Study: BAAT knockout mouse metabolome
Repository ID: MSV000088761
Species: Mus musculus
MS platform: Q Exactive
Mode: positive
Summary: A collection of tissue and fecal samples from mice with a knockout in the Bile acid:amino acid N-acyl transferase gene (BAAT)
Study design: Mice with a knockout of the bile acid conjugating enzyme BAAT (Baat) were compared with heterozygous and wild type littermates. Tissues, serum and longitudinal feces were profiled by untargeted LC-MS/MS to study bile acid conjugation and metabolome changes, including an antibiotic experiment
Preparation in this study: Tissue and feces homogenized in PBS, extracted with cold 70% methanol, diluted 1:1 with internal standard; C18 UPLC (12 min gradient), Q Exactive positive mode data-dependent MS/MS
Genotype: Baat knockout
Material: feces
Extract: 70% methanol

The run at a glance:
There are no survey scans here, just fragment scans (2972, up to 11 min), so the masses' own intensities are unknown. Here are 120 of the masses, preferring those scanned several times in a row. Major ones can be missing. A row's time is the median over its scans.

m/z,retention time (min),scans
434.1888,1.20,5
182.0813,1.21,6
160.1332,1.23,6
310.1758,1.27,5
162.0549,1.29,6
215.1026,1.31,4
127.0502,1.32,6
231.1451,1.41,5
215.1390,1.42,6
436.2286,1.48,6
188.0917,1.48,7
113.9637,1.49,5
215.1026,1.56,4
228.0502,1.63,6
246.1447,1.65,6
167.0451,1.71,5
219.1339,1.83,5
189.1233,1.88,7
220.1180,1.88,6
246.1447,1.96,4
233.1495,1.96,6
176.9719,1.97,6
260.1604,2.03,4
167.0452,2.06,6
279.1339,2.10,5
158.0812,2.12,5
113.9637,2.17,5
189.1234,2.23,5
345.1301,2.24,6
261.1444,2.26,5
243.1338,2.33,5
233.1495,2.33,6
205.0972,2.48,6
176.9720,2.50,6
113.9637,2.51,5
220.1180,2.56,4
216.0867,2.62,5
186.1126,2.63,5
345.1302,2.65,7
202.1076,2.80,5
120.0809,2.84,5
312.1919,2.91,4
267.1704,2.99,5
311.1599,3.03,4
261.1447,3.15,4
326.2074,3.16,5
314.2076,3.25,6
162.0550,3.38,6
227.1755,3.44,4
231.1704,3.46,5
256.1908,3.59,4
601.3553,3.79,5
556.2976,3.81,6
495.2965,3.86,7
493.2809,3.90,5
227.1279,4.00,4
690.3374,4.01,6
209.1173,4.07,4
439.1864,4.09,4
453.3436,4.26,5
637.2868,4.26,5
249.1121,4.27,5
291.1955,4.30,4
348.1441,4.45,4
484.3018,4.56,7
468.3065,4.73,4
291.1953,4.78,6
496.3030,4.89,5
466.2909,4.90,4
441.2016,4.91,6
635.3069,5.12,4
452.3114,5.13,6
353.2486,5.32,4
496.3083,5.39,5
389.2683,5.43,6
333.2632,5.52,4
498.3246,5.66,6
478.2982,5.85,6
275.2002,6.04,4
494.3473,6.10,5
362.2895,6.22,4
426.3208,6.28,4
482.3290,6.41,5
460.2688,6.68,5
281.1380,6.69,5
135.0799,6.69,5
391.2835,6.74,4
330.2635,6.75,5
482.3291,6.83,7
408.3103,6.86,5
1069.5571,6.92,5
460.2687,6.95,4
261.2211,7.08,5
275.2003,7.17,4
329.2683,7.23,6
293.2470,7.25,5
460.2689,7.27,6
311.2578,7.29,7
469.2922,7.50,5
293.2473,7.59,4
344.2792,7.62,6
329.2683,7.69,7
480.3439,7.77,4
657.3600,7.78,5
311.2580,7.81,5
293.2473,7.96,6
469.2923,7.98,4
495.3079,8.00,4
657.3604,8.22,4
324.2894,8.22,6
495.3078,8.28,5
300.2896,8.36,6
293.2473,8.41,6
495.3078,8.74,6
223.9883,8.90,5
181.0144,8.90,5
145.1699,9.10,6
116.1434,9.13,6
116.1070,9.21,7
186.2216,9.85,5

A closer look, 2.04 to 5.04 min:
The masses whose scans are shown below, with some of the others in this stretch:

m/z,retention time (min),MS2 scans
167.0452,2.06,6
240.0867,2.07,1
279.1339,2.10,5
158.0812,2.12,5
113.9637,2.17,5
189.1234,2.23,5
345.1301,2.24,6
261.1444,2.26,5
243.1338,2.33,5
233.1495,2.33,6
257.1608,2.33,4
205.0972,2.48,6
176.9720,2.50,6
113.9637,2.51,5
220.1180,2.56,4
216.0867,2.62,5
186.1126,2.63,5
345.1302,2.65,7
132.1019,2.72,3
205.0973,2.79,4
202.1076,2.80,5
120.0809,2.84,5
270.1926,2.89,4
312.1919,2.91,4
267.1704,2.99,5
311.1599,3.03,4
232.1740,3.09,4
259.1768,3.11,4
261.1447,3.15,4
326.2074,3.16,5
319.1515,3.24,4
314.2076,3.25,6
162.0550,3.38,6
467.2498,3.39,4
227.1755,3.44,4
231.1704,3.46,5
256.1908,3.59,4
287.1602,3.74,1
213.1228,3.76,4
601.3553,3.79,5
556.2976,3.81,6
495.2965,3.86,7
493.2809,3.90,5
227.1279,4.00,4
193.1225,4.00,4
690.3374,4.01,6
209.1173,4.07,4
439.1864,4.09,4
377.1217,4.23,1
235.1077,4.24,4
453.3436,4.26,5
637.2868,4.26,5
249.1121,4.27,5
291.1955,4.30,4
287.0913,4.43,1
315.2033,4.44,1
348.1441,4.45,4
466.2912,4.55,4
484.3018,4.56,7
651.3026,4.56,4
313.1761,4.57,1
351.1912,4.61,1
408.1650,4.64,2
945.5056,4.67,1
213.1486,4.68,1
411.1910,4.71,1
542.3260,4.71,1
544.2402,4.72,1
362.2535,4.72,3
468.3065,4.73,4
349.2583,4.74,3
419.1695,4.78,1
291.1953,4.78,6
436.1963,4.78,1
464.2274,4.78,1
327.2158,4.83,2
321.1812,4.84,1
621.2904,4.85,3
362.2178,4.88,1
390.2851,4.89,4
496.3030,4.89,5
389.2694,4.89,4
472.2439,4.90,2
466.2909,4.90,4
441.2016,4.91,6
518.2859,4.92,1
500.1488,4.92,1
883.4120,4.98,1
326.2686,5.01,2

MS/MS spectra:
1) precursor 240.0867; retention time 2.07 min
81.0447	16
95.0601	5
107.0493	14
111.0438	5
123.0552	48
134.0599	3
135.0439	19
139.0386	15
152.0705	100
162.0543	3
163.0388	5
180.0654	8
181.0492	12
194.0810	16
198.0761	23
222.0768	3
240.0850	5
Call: [M+H]+ of C11H13NO5; probably CC(=O)NC(Cc1ccc(O)c(O)c1)C(=O)O or a near isomer. (p = 0.85). Class: Carboxylic acids and derivatives.
Peak formulas, by exact mass: 107.0493 C7H7O+ | 111.0438 C6H7O2+ | 135.0439 C8H7O2+ | 139.0386 C7H7O3+ | 152.0705 C8H10NO2+ (C3H4O3 lost) | 163.0388 C9H7O3+ (C2H7NO2 lost) | 180.0654 C9H10NO3+ (C2H4O2 lost) | 181.0492 C9H9O4+ (C2H5NO lost) | 194.0810 C10H12NO3+ (CH2O2 lost) | 198.0761 C9H12NO4+ (C2H2O lost) | 240.0850 C11H14NO5+ (precursor)
Chance of each structure for C11H13NO5 [M+H]+: CC(=O)NC(Cc1ccc(O)c(O)c1)C(=O)O, p=47% | other, p=53%

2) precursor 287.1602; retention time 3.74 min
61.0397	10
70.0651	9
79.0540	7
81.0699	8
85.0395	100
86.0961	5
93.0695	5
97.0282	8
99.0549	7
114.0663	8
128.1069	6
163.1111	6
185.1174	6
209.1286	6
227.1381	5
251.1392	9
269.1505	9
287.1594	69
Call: Tentative composition C13H23N2O5+. A better scan would help confirm this. (p = 0.69).
Peak formulas, by exact mass: 70.0651 C4H8N+ | 79.0540 C6H7+ | 81.0699 C6H9+ | 85.0395 C3H5N2O+ | 86.0961 C5H12N+ | 93.0695 C7H9+ | 97.0282 C5H5O2+ | 99.0549 C4H7N2O+ | 128.1069 C7H14NO+ | 163.1111 C11H15O+ | 185.1174 C10H17O3+ | 209.1286 C11H17N2O2+ (C2H6O3 lost) | 227.1381 C11H19N2O3+ (C2H4O2 lost) | 251.1392 C13H19N2O3+ (2 H2O lost) | 287.1594 C13H23N2O5+ (precursor)

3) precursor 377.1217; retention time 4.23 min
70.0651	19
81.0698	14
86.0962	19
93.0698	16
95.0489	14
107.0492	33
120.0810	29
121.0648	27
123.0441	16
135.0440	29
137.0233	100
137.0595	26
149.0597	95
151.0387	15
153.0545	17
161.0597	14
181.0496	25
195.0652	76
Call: Small ions: 153.0545 C8H9O3+, 123.0441 C7H7O2+, 121.0648 C8H9O+, 120.0810 C8H10N+, 107.0492 C7H7O+, 95.0489 C6H7O+, 93.0698 C7H9+, 86.0962 C5H12N+, 81.0698 C6H9+, 70.0651 C4H8N+. Formula candidates: C13H22N4O7P+ 0.31. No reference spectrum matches.

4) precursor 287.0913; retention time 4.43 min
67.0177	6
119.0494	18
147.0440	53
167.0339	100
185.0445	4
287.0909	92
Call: Level 3: C16H14O5 | [M+H]+ | Sakuranetin or isomer | Oc1ccc(C2CC(=O)c3c(O)cc(OC)cc3O2)cc1. Belongs to Phenylpropanoids and polyketides > Flavonoids.
Peak formulas, by exact mass: 67.0177 C4H3O+ | 119.0494 C8H7O+ | 147.0440 C9H7O2+ | 167.0339 C8H7O4+ | 287.0909 C16H15O5+ (precursor)

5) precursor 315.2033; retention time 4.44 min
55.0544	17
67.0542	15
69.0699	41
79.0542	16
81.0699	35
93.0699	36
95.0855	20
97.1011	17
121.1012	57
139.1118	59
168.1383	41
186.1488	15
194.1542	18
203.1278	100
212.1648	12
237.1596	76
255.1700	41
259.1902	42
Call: Small ions: 168.1383 C10H18NO+, 139.1118 C9H15O+, 121.1012 C9H13+, 97.1011 C7H13+, 95.0855 C7H11+, 93.0699 C7H9+, 81.0699 C6H9+, 79.0542 C6H7+, 69.0699 C5H9+, 67.0542 C5H7+, 55.0544 C4H7+. Formula candidates: C14H27N4O4+ 0.10. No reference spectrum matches.

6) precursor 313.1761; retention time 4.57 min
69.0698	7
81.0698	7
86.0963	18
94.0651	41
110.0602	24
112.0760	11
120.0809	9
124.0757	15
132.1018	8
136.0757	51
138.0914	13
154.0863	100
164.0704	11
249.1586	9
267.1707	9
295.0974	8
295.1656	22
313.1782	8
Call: Level 4: C15H24N2O5 | [M+H]+.
Peak formulas, by exact mass: 69.0698 C5H9+ | 81.0698 C6H9+ | 86.0963 C5H12N+ | 94.0651 C6H8N+ | 110.0602 C6H8NO+ | 112.0760 C6H10NO+ | 120.0809 C8H10N+ | 124.0757 C7H10NO+ | 132.1018 C6H14NO2+ | 136.0757 C8H10NO+ | 138.0914 C8H12NO+ | 154.0863 C8H12NO2+ | 164.0704 C9H10NO2+ | 249.1586 C14H21N2O2+ (CH2O2 + H2O lost) | 267.1707 C14H23N2O3+ (CH2O2 lost) | 295.1656 C15H23N2O4+ (H2O lost) | 313.1782 C15H25N2O5+ (precursor)

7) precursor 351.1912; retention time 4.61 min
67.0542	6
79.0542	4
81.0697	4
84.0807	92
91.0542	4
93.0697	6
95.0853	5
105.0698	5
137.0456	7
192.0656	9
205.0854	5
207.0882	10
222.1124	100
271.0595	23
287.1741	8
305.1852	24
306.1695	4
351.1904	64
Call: Ion C18H27N2O5+, likely [M+H]+ of C18H26N2O5; structure open. (p = 0.73).
Peak formulas, by exact mass: 67.0542 C5H7+ | 79.0542 C6H7+ | 84.0807 C5H10N+ | 93.0697 C7H9+ | 95.0853 C7H11+ | 105.0698 C8H9+ | 192.0656 C10H10NO3+ | 205.0854 C12H13O3+ | 222.1124 C12H16NO3+ | 287.1741 C17H23N2O2+ (CH2O2 + H2O lost) | 305.1852 C17H25N2O3+ (CH2O2 lost) | 306.1695 C17H24NO4+ (CH3NO lost) | 351.1904 C18H27N2O5+ (precursor)

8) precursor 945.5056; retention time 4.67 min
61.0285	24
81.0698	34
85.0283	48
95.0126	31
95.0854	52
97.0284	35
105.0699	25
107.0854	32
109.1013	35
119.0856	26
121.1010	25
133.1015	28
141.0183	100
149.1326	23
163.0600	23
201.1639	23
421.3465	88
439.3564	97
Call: Ion C47H77O19+, likely [M+H]+ of C47H76O19; structure open. (p = 0.97).
Peak formulas, by exact mass: 61.0285 C2H5O2+ | 81.0698 C6H9+ | 85.0283 C4H5O2+ | 95.0126 C5H3O2+ | 95.0854 C7H11+ | 97.0284 C5H5O2+ | 105.0699 C8H9+ | 107.0854 C8H11+ | 109.1013 C8H13+ | 119.0856 C9H11+ | 121.1010 C9H13+ | 133.1015 C10H13+ | 141.0183 C6H5O4+ | 149.1326 C11H17+ | 163.0600 C6H11O5+ | 201.1639 C15H21+ | 421.3465 C30H45O+ | 439.3564 C30H47O2+
Chance of each structure for C47H76O19 [M+H]+: Kudzusaponin SA2, CC1(C)CC2C3=CCC4C5(C)CCC(OC6OC(C(=O)O)C(O)C(O)C6OC6OC(CO)C(O)C(O)C6O)C(C)(CO)C5CCC4(C)C3(C)CCC2(C)C(OC2OCC(O)C(O)C2O)C1O, p=15% | other, p=85%

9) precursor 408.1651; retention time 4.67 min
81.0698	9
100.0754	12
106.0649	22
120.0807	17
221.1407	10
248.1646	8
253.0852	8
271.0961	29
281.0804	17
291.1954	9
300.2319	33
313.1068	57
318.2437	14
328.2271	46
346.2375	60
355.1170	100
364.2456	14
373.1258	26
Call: Tentative composition C20H26NO8+. (p = 0.88).
Peak formulas, by exact mass: 81.0698 C6H9+ | 248.1646 C15H22NO2+ | 271.0961 C16H15O4+ | 281.0804 C17H13O4+ | 313.1068 C18H17O5+ | 355.1170 C20H19O6+ (2 H2O + NH3 lost)

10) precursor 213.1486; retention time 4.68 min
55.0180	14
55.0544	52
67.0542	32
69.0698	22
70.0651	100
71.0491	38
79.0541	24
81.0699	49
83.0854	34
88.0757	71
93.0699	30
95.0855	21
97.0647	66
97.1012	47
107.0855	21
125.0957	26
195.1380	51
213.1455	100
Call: Losses from the precursor: H2O to 195.1380. Small ions: 125.0957 C8H13O+, 107.0855 C8H11+, 97.1012 C7H13+, 97.0647 C6H9O+, 95.0855 C7H11+, 93.0699 C7H9+, 83.0854 C6H11+, 81.0699 C6H9+, 79.0541 C6H7+, 71.0491 C4H7O+, 69.0698 C5H9+, 67.0542 C5H7+, 55.0544 C4H7+, 55.0180 C3H3O+. No confident formula. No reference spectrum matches.

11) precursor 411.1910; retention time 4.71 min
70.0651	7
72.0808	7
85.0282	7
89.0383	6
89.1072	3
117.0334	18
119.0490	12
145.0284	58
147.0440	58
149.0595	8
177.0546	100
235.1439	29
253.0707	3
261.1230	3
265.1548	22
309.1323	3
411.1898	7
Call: [M+H]+ of C23H26N2O5, probably COc1cc(C=CC(=O)NCCCCNC(=O)C=Cc2ccc(O)cc2)ccc1O. (p = 0.73). Class: Cinnamic acids and derivatives.
Peak formulas, by exact mass: 70.0651 C4H8N+ | 72.0808 C4H10N+ | 85.0282 C4H5O2+ | 89.0383 C7H5+ | 117.0334 C8H5O+ | 119.0490 C8H7O+ (*C=Cc1ccc(O)cc1) | 145.0284 C9H5O2+ | 147.0440 C9H7O2+ coumaroyl acylium | 149.0595 C9H9O2+ | 177.0546 C10H9O3+ feruloyl acylium | 235.1439 C13H19N2O2+ (*NCCCCNC(=O)C=Cc1ccc(O)cc1) | 265.1548 C14H21N2O3+ | 411.1898 C23H27N2O5+ (precursor)
Chance of each structure for C23H26N2O5 [M+H]+: COc1cc(C=CC(=O)NCCCCNC(=O)C=Cc2ccc(O)cc2)ccc1O, p=73% | Coumaroyl feruloylputrescine, COc1cc(C=CC(=O)N(CCCCN)C(=O)C=Cc2ccc(O)cc2)ccc1O, p=4% | other, p=23%

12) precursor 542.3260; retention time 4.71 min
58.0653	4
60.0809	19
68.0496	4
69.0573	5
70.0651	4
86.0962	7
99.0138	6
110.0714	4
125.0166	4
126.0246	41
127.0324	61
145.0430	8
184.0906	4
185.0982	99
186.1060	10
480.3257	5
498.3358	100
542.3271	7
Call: Losses from the precursor: CO2 to 498.3358. Small ions: 86.0962 C5H12N+, 60.0809 C3H10N+. No confident formula. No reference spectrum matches.

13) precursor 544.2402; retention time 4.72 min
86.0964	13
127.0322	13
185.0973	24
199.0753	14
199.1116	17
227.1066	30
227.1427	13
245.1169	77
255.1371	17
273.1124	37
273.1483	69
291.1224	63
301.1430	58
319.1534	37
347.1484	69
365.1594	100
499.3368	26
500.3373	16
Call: Ion C25H38NO12+, likely [M+NH4]+ of C25H34O12; structure open. (p = 0.96).
Peak formulas, by exact mass: 199.0753 C13H11O2+ | 199.1116 C14H15O+ | 227.1066 C15H15O2+ | 227.1427 C16H19O+ | 245.1169 C15H17O3+ | 255.1371 C17H19O2+ | 273.1124 C16H17O4+ | 273.1483 C17H21O3+ | 291.1224 C16H19O5+ | 301.1430 C18H21O4+ | 319.1534 C18H23O5+ | 347.1484 C19H23O6+ | 365.1594 C19H25O7+
Chance of each structure for C25H34O12 [M+NH4]+: C=C1CC23CC1(OC1OC(CO)C(O)C(O)C1O)CCC2C12CC(O)C(O)C(C)(C(=O)O1)C2C3C(=O)O, p=10% | Phaseolus epsilon, C=C1CC23CC1(O)CCC2C12CC(OC4OC(CO)C(O)C(O)C4O)C(O)C(C)(C(=O)O1)C2C3C(=O)O, p=4% | other, p=86%

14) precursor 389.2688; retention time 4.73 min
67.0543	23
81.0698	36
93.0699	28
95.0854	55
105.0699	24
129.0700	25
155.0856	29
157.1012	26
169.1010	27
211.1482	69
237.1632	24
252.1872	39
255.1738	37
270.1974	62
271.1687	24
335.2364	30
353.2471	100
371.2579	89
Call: Ion C24H37O4+, likely [M+H-2H2O]+ of C24H40O6; structure open. (p = 0.80). Class: Steroids and steroid derivatives.
Peak formulas, by exact mass: 67.0543 C5H7+ | 81.0698 C6H9+ | 93.0699 C7H9+ | 95.0854 C7H11+ | 105.0699 C8H9+ | 129.0700 C10H9+ | 155.0856 C12H11+ | 157.1012 C12H13+ | 169.1010 C13H13+ | 211.1482 C16H19+ | 252.1872 C19H24+• | 255.1738 C18H23O+ | 270.1974 C19H26O+• | 271.1687 C18H23O2+ | 335.2364 C24H31O+ (3 H2O lost) | 353.2471 C24H33O2+ (2 H2O lost) | 371.2579 C24H35O3+ (H2O lost)
Chance of each structure: 3beta,7alpha,12alpha-Trihydroxychol-5-en-24-oic Acid, CC(CCC(=O)O)C1CCC2C3C(O)C=C4CC(O)CCC4(C)C3CC(O)C12C as [M+H-H2O]+, p=11% | CC(CCC(=O)O)C1CCC2C3C(O)C(O)C4CC(O)CCC4(C)C3CC(O)C12C as [M+H-2H2O]+, p=5% | CC(CCC(=O)O)C1CCC2C3C(=O)C(O)C4CC(O)CCC4(C)C3CCC12C as [M+H-H2O]+, p=4% | other, p=80%

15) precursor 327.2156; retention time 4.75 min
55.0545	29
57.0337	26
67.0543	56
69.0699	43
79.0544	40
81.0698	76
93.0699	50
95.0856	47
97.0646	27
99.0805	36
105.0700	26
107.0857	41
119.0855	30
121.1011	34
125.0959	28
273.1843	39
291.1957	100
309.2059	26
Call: Losses from the precursor: H2O to 309.2059, 2 H2O to 291.1957, 3 H2O to 273.1843. Small ions: 125.0959 C8H13O+, 121.1011 C9H13+, 119.0855 C9H11+, 107.0857 C8H11+, 105.0700 C8H9+, 99.0805 C6H11O+, 97.0646 C6H9O+, 95.0856 C7H11+, 93.0699 C7H9+, 81.0698 C6H9+, 79.0544 C6H7+, 69.0699 C5H9+, 67.0543 C5H7+, 57.0337 C3H5O+, 55.0545 C4H7+. No confident formula. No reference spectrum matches.

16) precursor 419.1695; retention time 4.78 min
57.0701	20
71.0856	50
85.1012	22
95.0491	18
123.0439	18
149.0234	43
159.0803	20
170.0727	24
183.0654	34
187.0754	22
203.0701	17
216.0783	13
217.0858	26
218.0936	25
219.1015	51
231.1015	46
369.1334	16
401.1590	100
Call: Ion formula C22H27O8+; adduct and structure open. (p = 1.00).
Peak formulas, by exact mass: 57.0701 C4H9+ | 71.0856 C5H11+ | 85.1012 C6H13+ | 95.0491 C6H7O+ | 123.0439 C7H7O2+ | 149.0234 C8H5O3+ | 159.0803 C11H11O+ | 170.0727 C12H10O+• | 183.0654 C9H11O4+ | 187.0754 C12H11O2+ | 203.0701 C12H11O3+ | 216.0783 C13H12O3+• | 217.0858 C13H13O3+ | 218.0936 C13H14O3+• | 219.1015 C13H15O3+ | 231.1015 C14H15O3+ | 369.1334 C21H21O6+ | 401.1590 C22H25O7+ (H2O lost)

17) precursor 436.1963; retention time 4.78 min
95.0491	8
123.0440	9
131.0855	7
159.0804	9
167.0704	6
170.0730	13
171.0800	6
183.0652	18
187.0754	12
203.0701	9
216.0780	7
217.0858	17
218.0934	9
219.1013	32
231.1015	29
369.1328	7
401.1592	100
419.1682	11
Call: Ion C22H30NO8+, likely [M+NH4]+ of C22H26O8; structure open. (p = 0.98).
Peak formulas, by exact mass: 95.0491 C6H7O+ | 123.0440 C7H7O2+ | 131.0855 C10H11+ | 159.0804 C11H11O+ | 167.0704 C9H11O3+ | 170.0730 C12H10O+• | 171.0800 C12H11O+ | 183.0652 C9H11O4+ | 187.0754 C12H11O2+ | 203.0701 C12H11O3+ | 217.0858 C13H13O3+ | 219.1013 C13H15O3+ | 231.1015 C14H15O3+ | 369.1328 C21H21O6+ | 401.1592 C22H25O7+ (H2O + NH3 lost) | 419.1682 C22H27O8+ (NH3 lost)

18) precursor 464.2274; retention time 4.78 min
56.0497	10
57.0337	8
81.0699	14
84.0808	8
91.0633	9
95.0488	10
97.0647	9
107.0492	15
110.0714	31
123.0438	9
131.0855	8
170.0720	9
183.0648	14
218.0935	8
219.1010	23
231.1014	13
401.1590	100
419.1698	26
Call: Losses from the precursor: C2H7N to 419.1698. Small ions: 131.0855 C10H11+, 123.0438 C7H7O2+, 110.0714 C5H8N3+, 107.0492 C7H7O+, 97.0647 C6H9O+, 95.0488 C6H7O+, 84.0808 C5H10N+, 81.0699 C6H9+, 57.0337 C3H5O+, 56.0497 C3H6N+. No confident formula. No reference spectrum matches.

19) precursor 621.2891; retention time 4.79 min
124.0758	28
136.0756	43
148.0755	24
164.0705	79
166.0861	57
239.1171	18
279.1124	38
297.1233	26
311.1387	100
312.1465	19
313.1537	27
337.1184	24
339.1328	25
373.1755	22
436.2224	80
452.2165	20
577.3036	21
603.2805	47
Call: Ion C33H41N4O8+, likely [M+H]+ of C33H40N4O8; structure open. (p = 0.71).
Peak formulas, by exact mass: 124.0758 C7H10NO+ | 136.0756 C8H10NO+ | 148.0755 C9H10NO+ | 164.0705 C9H10NO2+ | 166.0861 C9H12NO2+ | 239.1171 C15H15N2O+ | 279.1124 C17H15N2O2+ | 297.1233 C17H17N2O3+ | 311.1387 C18H19N2O3+ | 312.1465 C18H20N2O3+• | 313.1537 C18H21N2O3+ | 337.1184 C19H17N2O4+ | 339.1328 C19H19N2O4+ | 373.1755 C20H25N2O5+ | 436.2224 C25H30N3O4+ | 452.2165 C25H30N3O5+ | 577.3036 C32H41N4O6+ (CO2 lost) | 603.2805 C33H39N4O7+ (H2O lost)

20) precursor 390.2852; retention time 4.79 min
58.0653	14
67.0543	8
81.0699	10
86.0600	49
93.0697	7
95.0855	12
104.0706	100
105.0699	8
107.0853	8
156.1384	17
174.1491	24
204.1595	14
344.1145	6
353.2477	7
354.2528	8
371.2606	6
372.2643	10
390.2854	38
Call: Tentative composition C20H40NO6+. A better scan would help confirm this. (p = 0.87).
Peak formulas, by exact mass: 58.0653 C3H8N+ | 67.0543 C5H7+ | 81.0699 C6H9+ | 86.0600 C4H8NO+ | 93.0697 C7H9+ | 95.0855 C7H11+ | 104.0706 C4H10NO2+ | 105.0699 C8H9+ | 107.0853 C8H11+ | 156.1384 C9H18NO+ | 174.1491 C9H20NO2+ | 204.1595 C10H22NO3+ | 390.2854 C20H40NO6+ (precursor)

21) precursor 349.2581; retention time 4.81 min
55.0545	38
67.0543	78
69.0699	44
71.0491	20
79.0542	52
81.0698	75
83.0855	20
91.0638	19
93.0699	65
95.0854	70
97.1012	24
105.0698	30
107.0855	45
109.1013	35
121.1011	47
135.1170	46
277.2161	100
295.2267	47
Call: Losses from the precursor: 3 H2O to 295.2267. Small ions: 135.1170 C10H15+, 121.1011 C9H13+, 109.1013 C8H13+, 107.0855 C8H11+, 105.0698 C8H9+, 97.1012 C7H13+, 95.0854 C7H11+, 93.0699 C7H9+, 83.0855 C6H11+, 81.0698 C6H9+, 79.0542 C6H7+, 71.0491 C4H7O+, 69.0699 C5H9+, 67.0543 C5H7+, 55.0545 C4H7+. No confident formula. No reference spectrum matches.

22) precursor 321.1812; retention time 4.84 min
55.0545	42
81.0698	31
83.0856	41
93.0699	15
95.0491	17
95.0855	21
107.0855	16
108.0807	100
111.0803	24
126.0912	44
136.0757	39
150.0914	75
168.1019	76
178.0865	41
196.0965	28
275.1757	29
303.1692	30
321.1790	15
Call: Ion C17H25N2O4+, likely [M+H]+ of C17H24N2O4; structure open. A better scan would help confirm this. (p = 0.81).
Peak formulas, by exact mass: 55.0545 C4H7+ | 81.0698 C6H9+ | 83.0856 C6H11+ | 93.0699 C7H9+ | 95.0491 C6H7O+ | 95.0855 C7H11+ | 107.0855 C8H11+ | 108.0807 C7H10N+ | 111.0803 C7H11O+ | 126.0912 C7H12NO+ | 136.0757 C8H10NO+ | 150.0914 C9H12NO+ | 168.1019 C9H14NO2+ | 178.0865 C10H12NO2+ | 196.0965 C10H14NO3+ | 275.1757 C16H23N2O2+ (CH2O2 lost) | 303.1692 C17H23N2O3+ (H2O lost) | 321.1790 C17H25N2O4+ (precursor)

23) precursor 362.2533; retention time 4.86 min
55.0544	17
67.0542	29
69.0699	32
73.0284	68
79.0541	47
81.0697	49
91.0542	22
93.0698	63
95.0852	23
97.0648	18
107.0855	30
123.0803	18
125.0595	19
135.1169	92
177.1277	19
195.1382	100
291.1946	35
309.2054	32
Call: Ion C18H36NO6+, likely [M+NH4]+ of C18H32O6; structure open. (p = 0.79).
Peak formulas, by exact mass: 55.0544 C4H7+ | 67.0542 C5H7+ | 69.0699 C5H9+ | 73.0284 C3H5O2+ | 79.0541 C6H7+ | 81.0697 C6H9+ | 91.0542 C7H7+ | 93.0698 C7H9+ | 95.0852 C7H11+ | 97.0648 C6H9O+ | 107.0855 C8H11+ | 123.0803 C8H11O+ | 125.0595 C7H9O2+ | 135.1169 C10H15+ | 177.1277 C12H17O+ | 195.1382 C12H19O2+ | 291.1946 C18H27O3+ | 309.2054 C18H29O4+ (2 H2O + NH3 lost)

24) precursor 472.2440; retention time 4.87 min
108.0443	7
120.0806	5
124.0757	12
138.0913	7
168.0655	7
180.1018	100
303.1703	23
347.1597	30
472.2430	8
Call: Tentative composition C25H34N3O6+. This ion alone may not settle the call. (p = 0.73).
Peak formulas, by exact mass: 108.0443 C6H6NO+ | 120.0806 C8H10N+ | 124.0757 C7H10NO+ | 138.0913 C8H12NO+ | 168.0655 C8H10NO3+ | 180.1018 C10H14NO2+ | 303.1703 C17H23N2O3+ | 347.1597 C18H23N2O5+ | 472.2430 C25H34N3O6+ (precursor)

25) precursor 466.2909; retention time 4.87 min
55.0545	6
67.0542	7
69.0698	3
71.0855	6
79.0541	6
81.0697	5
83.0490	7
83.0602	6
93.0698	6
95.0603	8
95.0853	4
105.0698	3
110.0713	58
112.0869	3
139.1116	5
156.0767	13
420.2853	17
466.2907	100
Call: Tentative composition C24H40N3O6+. A better scan would help confirm this. (p = 0.77).
Peak formulas, by exact mass: 55.0545 C4H7+ | 67.0542 C5H7+ | 69.0698 C5H9+ | 71.0855 C5H11+ | 79.0541 C6H7+ | 81.0697 C6H9+ | 83.0490 C5H7O+ | 83.0602 C4H7N2+ | 93.0698 C7H9+ | 95.0603 C5H7N2+ | 95.0853 C7H11+ | 105.0698 C8H9+ | 110.0713 C5H8N3+ | 112.0869 C5H10N3+ | 139.1116 C9H15O+ | 156.0767 C6H10N3O2+ | 420.2853 C23H38N3O4+ (CH2O2 lost) | 466.2907 C24H40N3O6+ (precursor)

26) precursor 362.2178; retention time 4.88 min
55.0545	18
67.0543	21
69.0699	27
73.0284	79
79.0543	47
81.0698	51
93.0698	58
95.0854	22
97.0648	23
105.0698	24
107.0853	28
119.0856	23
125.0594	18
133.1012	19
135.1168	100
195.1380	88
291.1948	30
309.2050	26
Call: Ion C17H32NO7+, likely [M+NH4]+ of C17H28O7; structure open. (p = 0.96).
Peak formulas, by exact mass: 55.0545 C4H7+ | 67.0543 C5H7+ | 69.0699 C5H9+ | 73.0284 C3H5O2+ | 79.0543 C6H7+ | 81.0698 C6H9+ | 93.0698 C7H9+ | 95.0854 C7H11+ | 97.0648 C6H9O+ | 105.0698 C8H9+ | 107.0853 C8H11+ | 119.0856 C9H11+ | 125.0594 C7H9O2+ | 133.1012 C10H13+ | 135.1168 C10H15+ | 195.1380 C12H19O2+
Chance of each structure for C17H28O7 [M+NH4]+: CCC=CCC1C(CC(=O)O)CCC1OC1OCC(O)C(O)C1O (in silico), p=12% | other, p=88%

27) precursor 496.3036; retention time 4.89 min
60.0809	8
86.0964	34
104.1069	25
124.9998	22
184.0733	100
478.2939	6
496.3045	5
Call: Lipid PC 15:0 (C23H46NO8P, [M+H]+); chains and positions are not fixed. (p = 0.95).
Peak formulas, by exact mass: 60.0809 C3H10N+ | 86.0964 C5H12N+ | 104.1069 C5H14NO+ | 124.9998 C2H6O4P+ | 184.0733 C5H15NO4P+ | 478.2939 C23H45NO7P+ (H2O lost) | 496.3045 C23H47NO8P+ (precursor)

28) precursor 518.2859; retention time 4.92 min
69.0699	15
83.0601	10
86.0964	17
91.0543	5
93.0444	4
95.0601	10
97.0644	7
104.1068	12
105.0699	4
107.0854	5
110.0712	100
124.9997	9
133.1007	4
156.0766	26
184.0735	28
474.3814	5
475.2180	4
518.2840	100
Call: Appears at about the same time as scan 27, and together they fit one molecule, C23H46NO8P, as [M+H]+ there and [M+Na]+ here. The ion is then C23H46NNaO8P+.

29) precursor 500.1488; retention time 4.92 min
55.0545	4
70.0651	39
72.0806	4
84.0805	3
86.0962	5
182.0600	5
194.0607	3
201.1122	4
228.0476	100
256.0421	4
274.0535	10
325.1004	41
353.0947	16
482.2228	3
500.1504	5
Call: Small ions: 86.0962 C5H12N+, 70.0651 C4H8N+. No confident formula. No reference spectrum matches.

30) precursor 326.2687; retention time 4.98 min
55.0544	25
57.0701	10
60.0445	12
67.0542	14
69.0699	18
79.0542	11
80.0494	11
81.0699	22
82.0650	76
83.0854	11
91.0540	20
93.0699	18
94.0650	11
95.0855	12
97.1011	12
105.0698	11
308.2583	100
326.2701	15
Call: Tentatively the lipid SPB 19:3;O3 (C19H35NO3, [M+H]+). (p = 0.75).
Peak formulas, by exact mass: 55.0544 C4H7+ | 57.0701 C4H9+ | 60.0445 C2H6NO+ | 67.0542 C5H7+ | 69.0699 C5H9+ | 79.0542 C6H7+ | 80.0494 C5H6N+ | 81.0699 C6H9+ | 82.0650 C5H8N+ | 83.0854 C6H11+ | 91.0540 C7H7+ | 93.0699 C7H9+ | 94.0650 C6H8N+ | 95.0855 C7H11+ | 97.1011 C7H13+ | 105.0698 C8H9+ | 308.2583 C19H34NO2+ (H2O lost) | 326.2701 C19H36NO3+ (precursor)

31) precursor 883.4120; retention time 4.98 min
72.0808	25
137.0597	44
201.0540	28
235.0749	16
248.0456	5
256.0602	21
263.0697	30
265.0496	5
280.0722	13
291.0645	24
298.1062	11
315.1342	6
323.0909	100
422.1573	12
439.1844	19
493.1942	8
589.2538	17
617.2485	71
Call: Small ions: 137.0597 C8H9O2+, 72.0808 C4H10N+. No confident formula. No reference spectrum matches.

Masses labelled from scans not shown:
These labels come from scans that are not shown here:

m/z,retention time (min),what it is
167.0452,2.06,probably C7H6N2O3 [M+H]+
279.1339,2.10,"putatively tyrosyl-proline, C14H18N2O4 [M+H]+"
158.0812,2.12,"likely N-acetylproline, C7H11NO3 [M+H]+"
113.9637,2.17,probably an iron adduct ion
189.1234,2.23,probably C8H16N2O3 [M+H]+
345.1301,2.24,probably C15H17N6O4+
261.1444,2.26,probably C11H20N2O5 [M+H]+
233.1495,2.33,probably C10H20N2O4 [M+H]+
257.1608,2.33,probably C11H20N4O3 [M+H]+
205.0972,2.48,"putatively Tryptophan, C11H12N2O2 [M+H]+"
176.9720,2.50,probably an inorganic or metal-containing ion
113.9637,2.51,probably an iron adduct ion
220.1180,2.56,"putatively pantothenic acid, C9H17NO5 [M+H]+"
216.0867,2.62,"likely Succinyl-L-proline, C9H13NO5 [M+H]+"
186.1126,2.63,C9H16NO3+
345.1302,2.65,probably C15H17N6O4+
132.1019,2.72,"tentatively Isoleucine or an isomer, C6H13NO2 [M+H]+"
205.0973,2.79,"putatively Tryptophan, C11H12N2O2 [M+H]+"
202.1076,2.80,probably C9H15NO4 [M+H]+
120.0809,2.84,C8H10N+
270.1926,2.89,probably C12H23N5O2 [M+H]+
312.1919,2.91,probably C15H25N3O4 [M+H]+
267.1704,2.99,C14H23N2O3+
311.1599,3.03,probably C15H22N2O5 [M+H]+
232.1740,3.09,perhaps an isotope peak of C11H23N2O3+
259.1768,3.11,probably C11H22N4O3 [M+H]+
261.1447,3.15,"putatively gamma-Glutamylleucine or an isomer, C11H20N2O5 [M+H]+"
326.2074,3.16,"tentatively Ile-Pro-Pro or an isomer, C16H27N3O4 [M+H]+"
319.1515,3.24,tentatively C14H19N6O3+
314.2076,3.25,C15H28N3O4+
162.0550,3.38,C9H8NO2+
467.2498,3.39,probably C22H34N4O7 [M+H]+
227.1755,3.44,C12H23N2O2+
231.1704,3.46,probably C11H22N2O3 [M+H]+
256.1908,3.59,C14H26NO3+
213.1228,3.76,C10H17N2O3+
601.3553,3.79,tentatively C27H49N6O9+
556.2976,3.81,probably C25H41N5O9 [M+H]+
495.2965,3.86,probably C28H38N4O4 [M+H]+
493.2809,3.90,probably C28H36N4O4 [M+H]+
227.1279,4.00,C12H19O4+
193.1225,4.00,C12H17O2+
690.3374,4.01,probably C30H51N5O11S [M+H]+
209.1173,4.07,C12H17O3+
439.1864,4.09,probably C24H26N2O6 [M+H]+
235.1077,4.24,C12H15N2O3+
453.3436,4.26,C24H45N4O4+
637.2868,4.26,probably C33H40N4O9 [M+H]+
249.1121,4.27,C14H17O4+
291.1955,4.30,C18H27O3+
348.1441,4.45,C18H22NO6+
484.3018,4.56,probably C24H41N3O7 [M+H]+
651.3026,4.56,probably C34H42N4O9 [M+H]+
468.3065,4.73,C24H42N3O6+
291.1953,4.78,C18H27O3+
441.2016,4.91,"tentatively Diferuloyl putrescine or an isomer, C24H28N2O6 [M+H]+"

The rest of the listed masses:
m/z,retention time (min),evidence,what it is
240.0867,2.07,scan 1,"likely CC(=O)NC(Cc1ccc(O)c(O)c1)C(=O)O or an isomer, C11H13NO5 [M+H]+"
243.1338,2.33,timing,probably [M+H-H2O]+ of the molecule that gives 261.1444 (C11H20N2O5)
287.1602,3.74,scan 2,tentatively C13H23N2O5+
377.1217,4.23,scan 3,no label
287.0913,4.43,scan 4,"tentatively Sakuranetin or an isomer, C16H14O5 [M+H]+"
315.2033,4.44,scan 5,no label
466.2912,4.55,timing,probably [M+H-H2O]+ of the molecule that gives 484.3018 (C24H41N3O7)
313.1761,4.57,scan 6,probably C15H24N2O5 [M+H]+
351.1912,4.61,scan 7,probably C18H26N2O5 [M+H]+
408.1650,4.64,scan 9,tentatively C20H26NO8+
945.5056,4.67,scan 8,probably C47H76O19 [M+H]+
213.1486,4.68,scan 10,no label
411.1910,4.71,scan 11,"likely COc1cc(C=CC(=O)NCCCCNC(=O)C=Cc2ccc(O)cc2)ccc1O, C23H26N2O5 [M+H]+"
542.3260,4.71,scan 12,no label
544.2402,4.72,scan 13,probably C25H34O12 [M+NH4]+
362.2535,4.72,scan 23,probably C18H32O6 [M+NH4]+
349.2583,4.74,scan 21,no label
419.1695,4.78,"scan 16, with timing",probably [M+H]+ of the molecule that gives 436.1963 (C22H26O8)
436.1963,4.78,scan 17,probably C22H26O8 [M+NH4]+
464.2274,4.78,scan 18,no label
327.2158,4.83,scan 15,no label
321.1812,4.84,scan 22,probably C17H24N2O4 [M+H]+
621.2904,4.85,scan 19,probably C33H40N4O8 [M+H]+
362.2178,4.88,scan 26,probably C17H28O7 [M+NH4]+
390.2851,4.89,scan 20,tentatively C20H40NO6+
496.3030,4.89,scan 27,"PC 15:0, C23H46NO8P [M+H]+"
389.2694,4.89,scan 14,probably C24H40O6 [M+H-2H2O]+
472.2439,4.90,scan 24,tentatively C25H34N3O6+
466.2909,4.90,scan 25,tentatively C24H40N3O6+
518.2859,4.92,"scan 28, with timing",probably [M+Na]+ of the molecule that gives 496.3030 (PC 15:0)
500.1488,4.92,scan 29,no label
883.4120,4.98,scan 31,no label
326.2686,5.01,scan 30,"tentatively SPB 19:3;O3, C19H35NO3 [M+H]+"

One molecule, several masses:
- At 2.26 min, 2 masses probably come from one molecule, C11H20N2O5: 261.1444 [M+H]+ and 243.1338 [M+H-H2O]+.
- At 4.56 min, 2 masses probably come from one molecule, C24H41N3O7: 484.3018 [M+H]+ and 466.2912 [M+H-H2O]+.
- At 4.78 min, 2 masses probably come from one molecule, C22H26O8: 436.1963 [M+NH4]+ and 419.1695 [M+H]+.
- At 4.89 min, 2 masses probably come from one molecule, PC 15:0 (C23H46NO8P): 496.3030 [M+H]+ and 518.2859 [M+Na]+.